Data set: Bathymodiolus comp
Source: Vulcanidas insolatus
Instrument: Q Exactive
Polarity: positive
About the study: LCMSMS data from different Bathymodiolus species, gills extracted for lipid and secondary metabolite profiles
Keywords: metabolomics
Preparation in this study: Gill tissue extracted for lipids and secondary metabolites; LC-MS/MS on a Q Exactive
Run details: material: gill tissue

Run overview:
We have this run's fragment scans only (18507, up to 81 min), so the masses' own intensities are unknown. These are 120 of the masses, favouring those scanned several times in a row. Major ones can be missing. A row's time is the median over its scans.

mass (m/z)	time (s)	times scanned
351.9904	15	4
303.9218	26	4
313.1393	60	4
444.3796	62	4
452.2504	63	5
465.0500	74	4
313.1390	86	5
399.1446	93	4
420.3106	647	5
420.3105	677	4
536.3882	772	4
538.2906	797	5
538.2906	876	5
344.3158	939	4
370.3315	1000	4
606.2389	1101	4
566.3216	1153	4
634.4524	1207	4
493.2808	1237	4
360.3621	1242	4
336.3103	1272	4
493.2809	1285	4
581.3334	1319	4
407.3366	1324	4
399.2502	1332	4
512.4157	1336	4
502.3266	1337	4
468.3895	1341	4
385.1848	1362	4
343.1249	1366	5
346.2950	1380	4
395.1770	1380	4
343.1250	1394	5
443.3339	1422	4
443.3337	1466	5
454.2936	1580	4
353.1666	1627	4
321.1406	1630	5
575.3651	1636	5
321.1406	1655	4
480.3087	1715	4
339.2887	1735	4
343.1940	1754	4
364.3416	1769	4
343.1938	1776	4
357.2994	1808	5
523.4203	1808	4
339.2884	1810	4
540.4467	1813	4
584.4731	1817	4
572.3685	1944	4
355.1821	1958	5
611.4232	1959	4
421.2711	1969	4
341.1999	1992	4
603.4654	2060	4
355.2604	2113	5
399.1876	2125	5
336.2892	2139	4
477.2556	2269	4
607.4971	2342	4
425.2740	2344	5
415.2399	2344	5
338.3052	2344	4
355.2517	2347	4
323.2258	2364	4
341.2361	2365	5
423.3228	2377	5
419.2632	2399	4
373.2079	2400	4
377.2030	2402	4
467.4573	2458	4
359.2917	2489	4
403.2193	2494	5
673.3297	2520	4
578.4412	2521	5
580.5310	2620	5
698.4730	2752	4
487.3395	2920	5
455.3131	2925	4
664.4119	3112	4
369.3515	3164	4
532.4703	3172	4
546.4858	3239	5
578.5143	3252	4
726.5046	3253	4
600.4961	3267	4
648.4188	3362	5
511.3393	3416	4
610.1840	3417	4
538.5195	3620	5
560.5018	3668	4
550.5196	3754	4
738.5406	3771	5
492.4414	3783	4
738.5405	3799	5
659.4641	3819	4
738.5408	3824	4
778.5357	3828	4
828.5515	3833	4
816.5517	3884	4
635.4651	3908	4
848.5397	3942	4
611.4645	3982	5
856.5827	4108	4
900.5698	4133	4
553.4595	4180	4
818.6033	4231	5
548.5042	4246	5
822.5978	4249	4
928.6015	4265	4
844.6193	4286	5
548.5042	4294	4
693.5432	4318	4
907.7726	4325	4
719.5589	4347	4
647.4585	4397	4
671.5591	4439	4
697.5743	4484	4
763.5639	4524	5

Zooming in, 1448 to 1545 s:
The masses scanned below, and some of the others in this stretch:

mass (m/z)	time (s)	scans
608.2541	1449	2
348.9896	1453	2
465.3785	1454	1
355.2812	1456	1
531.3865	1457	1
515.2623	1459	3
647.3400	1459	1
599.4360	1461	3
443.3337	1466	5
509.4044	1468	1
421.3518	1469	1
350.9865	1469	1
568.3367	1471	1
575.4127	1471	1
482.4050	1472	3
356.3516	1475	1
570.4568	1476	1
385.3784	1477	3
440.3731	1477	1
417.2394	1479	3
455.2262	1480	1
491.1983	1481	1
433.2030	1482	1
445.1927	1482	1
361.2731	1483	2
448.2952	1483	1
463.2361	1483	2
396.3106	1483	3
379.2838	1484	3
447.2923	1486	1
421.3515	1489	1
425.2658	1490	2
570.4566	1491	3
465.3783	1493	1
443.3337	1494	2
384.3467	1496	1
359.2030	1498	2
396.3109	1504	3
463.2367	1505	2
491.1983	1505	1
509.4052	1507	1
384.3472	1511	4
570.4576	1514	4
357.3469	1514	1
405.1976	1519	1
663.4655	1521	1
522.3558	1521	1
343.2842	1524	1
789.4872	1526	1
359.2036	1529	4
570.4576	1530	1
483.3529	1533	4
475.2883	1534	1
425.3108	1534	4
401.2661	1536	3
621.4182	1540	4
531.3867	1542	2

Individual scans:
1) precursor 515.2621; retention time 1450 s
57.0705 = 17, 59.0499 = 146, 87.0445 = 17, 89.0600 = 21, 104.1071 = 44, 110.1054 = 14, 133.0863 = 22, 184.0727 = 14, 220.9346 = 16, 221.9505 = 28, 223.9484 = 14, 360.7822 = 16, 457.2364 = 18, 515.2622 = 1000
Small ions: 133.0863 C6H13O3+, 104.1071 C5H14NO+, 89.0600 C4H9O2+, 87.0445 C4H7O2+, 59.0499 C3H7O+, 57.0705 C4H9+. Often a marker: 133.0863 (polyethylene glycol unit), 104.1071 (choline); isomers are possible.

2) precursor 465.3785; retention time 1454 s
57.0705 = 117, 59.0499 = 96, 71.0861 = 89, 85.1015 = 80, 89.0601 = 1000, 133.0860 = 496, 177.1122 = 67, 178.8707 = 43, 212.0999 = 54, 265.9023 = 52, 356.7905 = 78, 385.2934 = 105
C25H53O7+; most likely C25H52O7 as [M+H]+. No structure assigned. Estimated probability 0.88.
Structure candidates for C25H52O7 [M+H]+, most likely first:
- CCCCCCCCCCCCCOCCOCCOCCOCCOCCOCCO, p=0.34
- CCCCCCCCCCCCOCC(C)OCCOCCOCCOCCOCCO (in silico), p=0.03
- CCCCCCCCCCCCOCCCOCCOCCOCCOCCOCCO (in silico), p=0.03
- none of these, p=0.60
Annotated peaks:
- 57.0705 = C4H9+
- 59.0499 = C3H7O+
- 71.0861 = C5H11+
- 85.1015 = C6H13+

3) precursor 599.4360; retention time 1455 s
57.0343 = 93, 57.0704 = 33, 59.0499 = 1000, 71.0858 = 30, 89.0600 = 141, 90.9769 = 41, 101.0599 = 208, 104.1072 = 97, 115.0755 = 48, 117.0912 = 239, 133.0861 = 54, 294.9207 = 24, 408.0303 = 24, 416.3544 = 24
[M+H]+ of C30H62O11; a weak lead is CC(O)COC(C)COC(C)COC(C)COC(C)COCC(C)OCC(C)OCC(C)OCC(C)OCC(C)O or something close to it. Estimated probability 0.52. Likely class: Organooxygen compounds.
Annotated peaks:
- 57.0343 = C3H5O+
- 59.0499 = C3H7O+
- 89.0600 = C4H9O2+
- 101.0599 = C5H9O2+
- 115.0755 = C6H11O2+
- 117.0912 = C6H13O2+
- 133.0861 = C6H13O3+

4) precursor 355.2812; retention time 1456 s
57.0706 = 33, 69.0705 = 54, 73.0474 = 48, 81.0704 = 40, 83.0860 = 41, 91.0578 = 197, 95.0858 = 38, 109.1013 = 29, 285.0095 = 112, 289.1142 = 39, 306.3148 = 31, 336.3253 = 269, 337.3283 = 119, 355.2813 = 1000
Small ions: 109.1013 C8H13+, 95.0858 C7H11+, 83.0860 C6H11+, 81.0704 C6H9+, 69.0705 C5H9+, 57.0706 C4H9+.

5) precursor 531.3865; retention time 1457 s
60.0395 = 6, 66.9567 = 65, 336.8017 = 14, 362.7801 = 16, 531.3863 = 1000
The ion is C27H56NaO8+. Another ion of the same compound would help confirm this.

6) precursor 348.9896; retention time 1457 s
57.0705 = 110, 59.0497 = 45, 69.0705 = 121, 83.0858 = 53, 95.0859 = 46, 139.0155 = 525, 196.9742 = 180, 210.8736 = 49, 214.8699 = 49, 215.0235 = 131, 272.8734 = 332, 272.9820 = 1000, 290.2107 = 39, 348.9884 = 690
Small ions: 83.0858 C6H11+, 69.0705 C5H9+, 57.0705 C4H9+.

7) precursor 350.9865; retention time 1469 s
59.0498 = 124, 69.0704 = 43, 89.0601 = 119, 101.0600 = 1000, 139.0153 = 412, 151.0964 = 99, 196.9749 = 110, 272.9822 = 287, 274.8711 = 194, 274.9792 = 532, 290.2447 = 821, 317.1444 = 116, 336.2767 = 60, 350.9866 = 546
Small ions: 101.0600 C5H9O2+, 89.0601 C4H9O2+, 59.0498 C3H7O+.

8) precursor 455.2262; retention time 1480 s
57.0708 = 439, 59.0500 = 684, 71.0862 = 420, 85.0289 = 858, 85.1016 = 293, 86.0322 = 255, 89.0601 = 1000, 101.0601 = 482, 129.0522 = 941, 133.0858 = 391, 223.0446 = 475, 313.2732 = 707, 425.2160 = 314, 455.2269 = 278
Neutral losses: CH2O to 425.2160. Small ions: 101.0601 C5H9O2+, 89.0601 C4H9O2+, 85.1016 C6H13+, 85.0289 C4H5O2+, 71.0862 C5H11+. Often a marker: 89.0601 (polyethylene glycol unit); isomers are possible.

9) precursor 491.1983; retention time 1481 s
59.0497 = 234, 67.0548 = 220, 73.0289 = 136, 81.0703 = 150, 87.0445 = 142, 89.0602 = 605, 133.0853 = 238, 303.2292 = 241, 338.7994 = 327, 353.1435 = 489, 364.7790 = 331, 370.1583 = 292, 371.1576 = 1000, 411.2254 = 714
Small ions: 89.0602 C4H9O2+, 87.0445 C4H7O2+, 81.0703 C6H9+, 73.0289 C3H5O2+, 67.0548 C5H7+, 59.0497 C3H7O+. Often a marker: 89.0602 (polyethylene glycol unit); isomers are possible. Candidate ion formulas, none certain: C19H31N4O11+, score 0.23.

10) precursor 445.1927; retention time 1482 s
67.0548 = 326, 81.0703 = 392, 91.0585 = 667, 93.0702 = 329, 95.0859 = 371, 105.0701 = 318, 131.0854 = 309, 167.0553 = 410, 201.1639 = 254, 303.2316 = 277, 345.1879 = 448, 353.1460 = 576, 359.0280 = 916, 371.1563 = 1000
Small ions: 105.0701 C8H9+, 95.0859 C7H11+, 93.0702 C7H9+, 81.0703 C6H9+, 67.0548 C5H7+.

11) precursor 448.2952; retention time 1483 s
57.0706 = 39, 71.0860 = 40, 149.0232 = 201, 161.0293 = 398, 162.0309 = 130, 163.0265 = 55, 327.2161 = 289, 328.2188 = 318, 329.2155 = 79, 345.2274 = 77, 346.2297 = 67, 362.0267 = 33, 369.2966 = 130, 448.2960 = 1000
Small ions: 71.0860 C5H11+, 57.0706 C4H9+.

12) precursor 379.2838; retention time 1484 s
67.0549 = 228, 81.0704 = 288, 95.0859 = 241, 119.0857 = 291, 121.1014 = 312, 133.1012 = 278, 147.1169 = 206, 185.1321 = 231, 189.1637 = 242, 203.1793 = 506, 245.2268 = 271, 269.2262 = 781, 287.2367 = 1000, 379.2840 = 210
The ion is C23H39O4+. Estimated probability 1.00. Likely class: Glycerolipids.
Annotated peaks:
- 67.0549 = C5H7+
- 81.0704 = C6H9+
- 95.0859 = C7H11+
- 119.0857 = C9H11+
- 121.1014 = C9H13+
- 133.1012 = C10H13+
- 147.1169 = C11H15+
- 189.1637 = C14H21+ (C9H18O4 lost)
- 203.1793 = C15H23+ (C8H16O4 lost)
- 245.2268 = C18H29+ (C5H10O4 lost)
- 379.2840 = C23H39O4+ precursor

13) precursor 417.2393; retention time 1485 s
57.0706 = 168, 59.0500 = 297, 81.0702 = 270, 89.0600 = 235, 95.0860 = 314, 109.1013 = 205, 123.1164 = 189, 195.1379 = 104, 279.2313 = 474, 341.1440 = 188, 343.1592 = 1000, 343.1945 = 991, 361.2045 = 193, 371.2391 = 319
Small ions: 109.1013 C8H13+, 95.0860 C7H11+, 89.0600 C4H9O2+, 81.0702 C6H9+, 57.0706 C4H9+. Often a marker: 89.0600 (polyethylene glycol unit); isomers are possible.

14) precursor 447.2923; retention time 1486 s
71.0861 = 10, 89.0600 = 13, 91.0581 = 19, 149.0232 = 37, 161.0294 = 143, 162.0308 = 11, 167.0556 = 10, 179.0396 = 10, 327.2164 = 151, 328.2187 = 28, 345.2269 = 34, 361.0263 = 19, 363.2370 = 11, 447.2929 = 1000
The ion is C21H44NaO8+. Another ion of the same compound would help confirm this.

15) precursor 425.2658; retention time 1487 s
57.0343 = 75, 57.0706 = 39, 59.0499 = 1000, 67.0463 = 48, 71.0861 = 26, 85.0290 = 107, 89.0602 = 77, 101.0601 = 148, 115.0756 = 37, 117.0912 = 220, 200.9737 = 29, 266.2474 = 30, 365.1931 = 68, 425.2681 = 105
Small ions: 117.0912 C6H13O2+, 101.0601 C5H9O2+, 89.0602 C4H9O2+, 85.0290 C4H5O2+. Candidate ion formulas, none certain: C20H42O7P+, score 0.27.

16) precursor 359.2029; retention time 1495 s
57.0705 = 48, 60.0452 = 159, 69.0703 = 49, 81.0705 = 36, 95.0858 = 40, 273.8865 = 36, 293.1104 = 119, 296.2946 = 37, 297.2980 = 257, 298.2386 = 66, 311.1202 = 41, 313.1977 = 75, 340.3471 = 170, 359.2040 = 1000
Neutral losses: CH2O2 to 313.1977. Small ions: 95.0858 C7H11+, 81.0705 C6H9+, 69.0703 C5H9+, 57.0705 C4H9+.

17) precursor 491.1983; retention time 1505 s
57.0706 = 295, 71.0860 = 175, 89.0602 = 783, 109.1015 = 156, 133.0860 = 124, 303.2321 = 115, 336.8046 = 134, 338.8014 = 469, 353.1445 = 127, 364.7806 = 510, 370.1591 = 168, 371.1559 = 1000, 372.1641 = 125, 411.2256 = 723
Small ions: 133.0860 C6H13O3+, 109.1015 C8H13+, 89.0602 C4H9O2+, 71.0860 C5H11+, 57.0706 C4H9+. Often a marker: 89.0602 (polyethylene glycol unit); isomers are possible. Candidate ion formulas, none certain: C19H31N4O11+, score 0.16.

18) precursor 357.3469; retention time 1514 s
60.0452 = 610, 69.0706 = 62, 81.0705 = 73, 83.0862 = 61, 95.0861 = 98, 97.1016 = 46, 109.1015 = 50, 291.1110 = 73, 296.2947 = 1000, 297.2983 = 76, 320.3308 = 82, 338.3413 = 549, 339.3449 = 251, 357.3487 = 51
Small ions: 95.0861 C7H11+, 83.0862 C6H11+, 81.0705 C6H9+, 69.0706 C5H9+.

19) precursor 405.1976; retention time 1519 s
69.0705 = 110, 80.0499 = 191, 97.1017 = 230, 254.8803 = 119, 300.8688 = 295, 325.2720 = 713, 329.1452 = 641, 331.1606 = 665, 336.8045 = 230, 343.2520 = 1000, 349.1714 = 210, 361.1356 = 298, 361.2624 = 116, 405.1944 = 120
Small ions: 97.1017 C7H13+, 80.0499 C5H6N+, 69.0705 C5H9+.

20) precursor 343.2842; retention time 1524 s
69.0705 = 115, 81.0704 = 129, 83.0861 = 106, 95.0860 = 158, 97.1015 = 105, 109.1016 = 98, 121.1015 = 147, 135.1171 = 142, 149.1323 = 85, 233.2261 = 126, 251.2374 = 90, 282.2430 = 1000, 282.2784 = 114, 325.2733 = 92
The ion is C20H39O4+.

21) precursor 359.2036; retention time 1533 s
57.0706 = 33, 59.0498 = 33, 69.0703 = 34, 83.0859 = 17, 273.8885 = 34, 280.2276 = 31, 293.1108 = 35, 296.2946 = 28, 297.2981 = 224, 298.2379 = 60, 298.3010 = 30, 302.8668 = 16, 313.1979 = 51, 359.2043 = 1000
Tentative composition C16H32NaO7+. The call may need more than this one scan.

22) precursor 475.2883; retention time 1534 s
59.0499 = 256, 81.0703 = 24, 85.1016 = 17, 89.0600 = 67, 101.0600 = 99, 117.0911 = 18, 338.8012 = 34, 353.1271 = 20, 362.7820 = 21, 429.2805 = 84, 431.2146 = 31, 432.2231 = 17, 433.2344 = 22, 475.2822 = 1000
Small ions: 117.0911 C6H13O2+, 101.0600 C5H9O2+, 89.0600 C4H9O2+, 85.1016 C6H13+, 81.0703 C6H9+. Often a marker: 89.0600 (polyethylene glycol unit); isomers are possible.

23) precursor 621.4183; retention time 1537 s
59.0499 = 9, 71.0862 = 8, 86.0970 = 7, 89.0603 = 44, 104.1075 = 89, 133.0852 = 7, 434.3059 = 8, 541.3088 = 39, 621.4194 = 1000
The ion is C30H62NaO11+. Another ion of the same compound would help confirm this.

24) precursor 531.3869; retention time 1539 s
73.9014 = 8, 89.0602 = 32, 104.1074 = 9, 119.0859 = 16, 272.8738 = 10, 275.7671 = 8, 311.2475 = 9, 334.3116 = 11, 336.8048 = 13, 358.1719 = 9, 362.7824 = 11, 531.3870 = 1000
Tentative composition C27H56NaO8+. This scan alone may not settle the call.

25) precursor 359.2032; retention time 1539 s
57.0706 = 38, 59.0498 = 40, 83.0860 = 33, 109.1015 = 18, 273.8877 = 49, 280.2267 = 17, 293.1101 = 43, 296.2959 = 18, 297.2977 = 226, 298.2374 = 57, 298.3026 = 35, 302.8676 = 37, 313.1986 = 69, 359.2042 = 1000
Neutral losses: CH2O2 to 313.1986. Small ions: 109.1015 C8H13+, 83.0860 C6H11+, 59.0498 C3H7O+, 57.0706 C4H9+.

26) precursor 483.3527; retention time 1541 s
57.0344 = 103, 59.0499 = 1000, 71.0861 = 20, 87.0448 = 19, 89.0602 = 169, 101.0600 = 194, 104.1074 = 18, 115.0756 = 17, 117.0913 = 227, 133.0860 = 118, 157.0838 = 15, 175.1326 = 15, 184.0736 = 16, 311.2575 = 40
[M+H]+ of C24H50O9; probably PPG (8), CC(O)COC(C)COC(C)COC(C)COC(C)COC(C)COC(C)COC(C)CO or a near isomer. Estimated probability 0.90. Likely class: Organooxygen compounds.
Structure candidates for C24H50O9 [M+H]+, most likely first:
- PPG (8), CC(O)COC(C)COC(C)COC(C)COC(C)COC(C)COC(C)COC(C)CO, p=0.25
- CC(O)COC(C)COC(C)COC(C)COCC(C)OCC(C)OCC(C)OCC(C)O, p=0.12
- none of these, p=0.63
Annotated peaks:
- 57.0344 = C3H5O+
- 59.0499 = C3H7O+
- 89.0602 = C4H9O2+
- 101.0600 = C5H9O2+
- 117.0913 = C6H13O2+
- 133.0860 = C6H13O3+

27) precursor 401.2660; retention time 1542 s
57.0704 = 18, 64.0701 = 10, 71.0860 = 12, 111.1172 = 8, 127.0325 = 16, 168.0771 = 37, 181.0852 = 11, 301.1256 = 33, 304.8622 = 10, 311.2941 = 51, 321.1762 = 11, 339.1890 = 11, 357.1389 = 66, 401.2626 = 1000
Small ions: 168.0771 C7H10N3O2+, 111.1172 C8H15+, 71.0860 C5H11+, 57.0704 C4H9+.

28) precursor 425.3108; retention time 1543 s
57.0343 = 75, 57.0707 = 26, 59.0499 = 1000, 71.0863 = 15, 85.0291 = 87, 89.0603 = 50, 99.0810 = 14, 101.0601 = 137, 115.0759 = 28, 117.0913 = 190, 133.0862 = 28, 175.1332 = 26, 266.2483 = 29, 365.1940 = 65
Likely PPG (7), CC(O)COC(C)COC(C)COC(C)COC(C)COC(C)COC(C)CO (C21H44O8, [M+H]+). Estimated probability 0.71. Likely class: Organooxygen compounds.
Structure candidates for C21H44O8 [M+H]+, most likely first:
- PPG (7), CC(O)COC(C)COC(C)COC(C)COC(C)COC(C)COC(C)CO, p=0.71
- none of these, p=0.29
Annotated peaks:
- 57.0343 = C3H5O+
- 59.0499 = C3H7O+
- 85.0291 = C4H5O2+
- 89.0603 = C4H9O2+ (piece *COC(C)CO)
- 101.0601 = C5H9O2+
- 117.0913 = C6H13O2+

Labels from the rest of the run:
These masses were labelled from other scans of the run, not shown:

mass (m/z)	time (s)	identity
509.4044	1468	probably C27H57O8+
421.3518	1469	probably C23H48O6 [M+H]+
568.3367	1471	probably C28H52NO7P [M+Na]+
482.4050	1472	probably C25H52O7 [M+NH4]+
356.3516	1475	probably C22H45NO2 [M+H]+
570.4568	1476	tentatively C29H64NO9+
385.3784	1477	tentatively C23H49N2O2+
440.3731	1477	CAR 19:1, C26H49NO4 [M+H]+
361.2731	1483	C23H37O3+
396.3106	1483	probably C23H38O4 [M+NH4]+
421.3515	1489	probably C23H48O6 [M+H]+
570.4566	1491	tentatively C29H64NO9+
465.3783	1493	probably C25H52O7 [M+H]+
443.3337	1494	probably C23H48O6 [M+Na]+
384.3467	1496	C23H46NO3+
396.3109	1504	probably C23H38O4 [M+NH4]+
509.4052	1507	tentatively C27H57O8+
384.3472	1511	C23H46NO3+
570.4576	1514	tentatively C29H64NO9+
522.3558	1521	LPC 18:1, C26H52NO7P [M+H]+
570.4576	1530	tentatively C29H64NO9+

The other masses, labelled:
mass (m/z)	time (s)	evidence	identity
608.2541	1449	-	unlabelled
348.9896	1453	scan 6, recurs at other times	unlabelled (perhaps background, or a peak's tail)
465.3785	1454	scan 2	probably C25H52O7 [M+H]+
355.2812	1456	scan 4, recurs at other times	unlabelled (perhaps background, or a peak's tail)
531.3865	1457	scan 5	probably C27H56NaO8+
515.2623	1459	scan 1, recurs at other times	unlabelled (perhaps background, or a peak's tail)
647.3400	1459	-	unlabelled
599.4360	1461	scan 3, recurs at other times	tentatively CC(O)COC(C)COC(C)COC(C)COC(C)COCC(C)OCC(C)OCC(C)OCC(C)OCC(C)O or an isomer, C30H62O11 [M+H]+, usually a lab contaminant (perhaps background, or a peak's tail)
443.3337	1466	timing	probably [M+Na]+ of the molecule that gives 421.3518 (C23H48O6)
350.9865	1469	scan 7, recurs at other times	unlabelled (perhaps background, or a peak's tail)
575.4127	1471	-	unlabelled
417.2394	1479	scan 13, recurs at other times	unlabelled (perhaps background, or a peak's tail)
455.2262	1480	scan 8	unlabelled
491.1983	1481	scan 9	unlabelled
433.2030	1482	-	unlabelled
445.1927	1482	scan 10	unlabelled
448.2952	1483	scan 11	unlabelled
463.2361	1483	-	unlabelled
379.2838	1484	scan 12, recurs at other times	C23H39O4+ (perhaps background, or a peak's tail)
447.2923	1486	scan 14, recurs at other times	probably C21H44NaO8+ (perhaps background, or a peak's tail)
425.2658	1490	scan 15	unlabelled
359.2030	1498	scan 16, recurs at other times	unlabelled (perhaps background, or a peak's tail)
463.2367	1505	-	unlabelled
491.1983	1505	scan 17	unlabelled
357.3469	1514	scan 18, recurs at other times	unlabelled (perhaps background, or a peak's tail)
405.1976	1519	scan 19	unlabelled
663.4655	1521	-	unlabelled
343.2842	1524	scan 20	probably C20H39O4+
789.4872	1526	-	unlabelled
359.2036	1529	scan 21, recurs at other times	tentatively C16H32NaO7+ (perhaps background, or a peak's tail)
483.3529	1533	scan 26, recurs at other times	likely PPG (8) or an isomer, C24H50O9 [M+H]+, usually a lab contaminant (perhaps background, or a peak's tail)
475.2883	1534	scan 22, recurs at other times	unlabelled (perhaps background, or a peak's tail)
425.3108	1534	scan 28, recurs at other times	likely PPG (7), C21H44O8 [M+H]+, usually a lab contaminant (perhaps background, or a peak's tail)
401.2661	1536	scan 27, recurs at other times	unlabelled (perhaps background, or a peak's tail)
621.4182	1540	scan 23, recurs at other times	probably C30H62NaO11+ (perhaps background, or a peak's tail)
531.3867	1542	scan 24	tentatively C27H56NaO8+

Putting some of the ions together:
- At 1469 s, 2 masses probably come from one molecule, C23H48O6: 421.3518 [M+H]+ and 443.3337 [M+Na]+.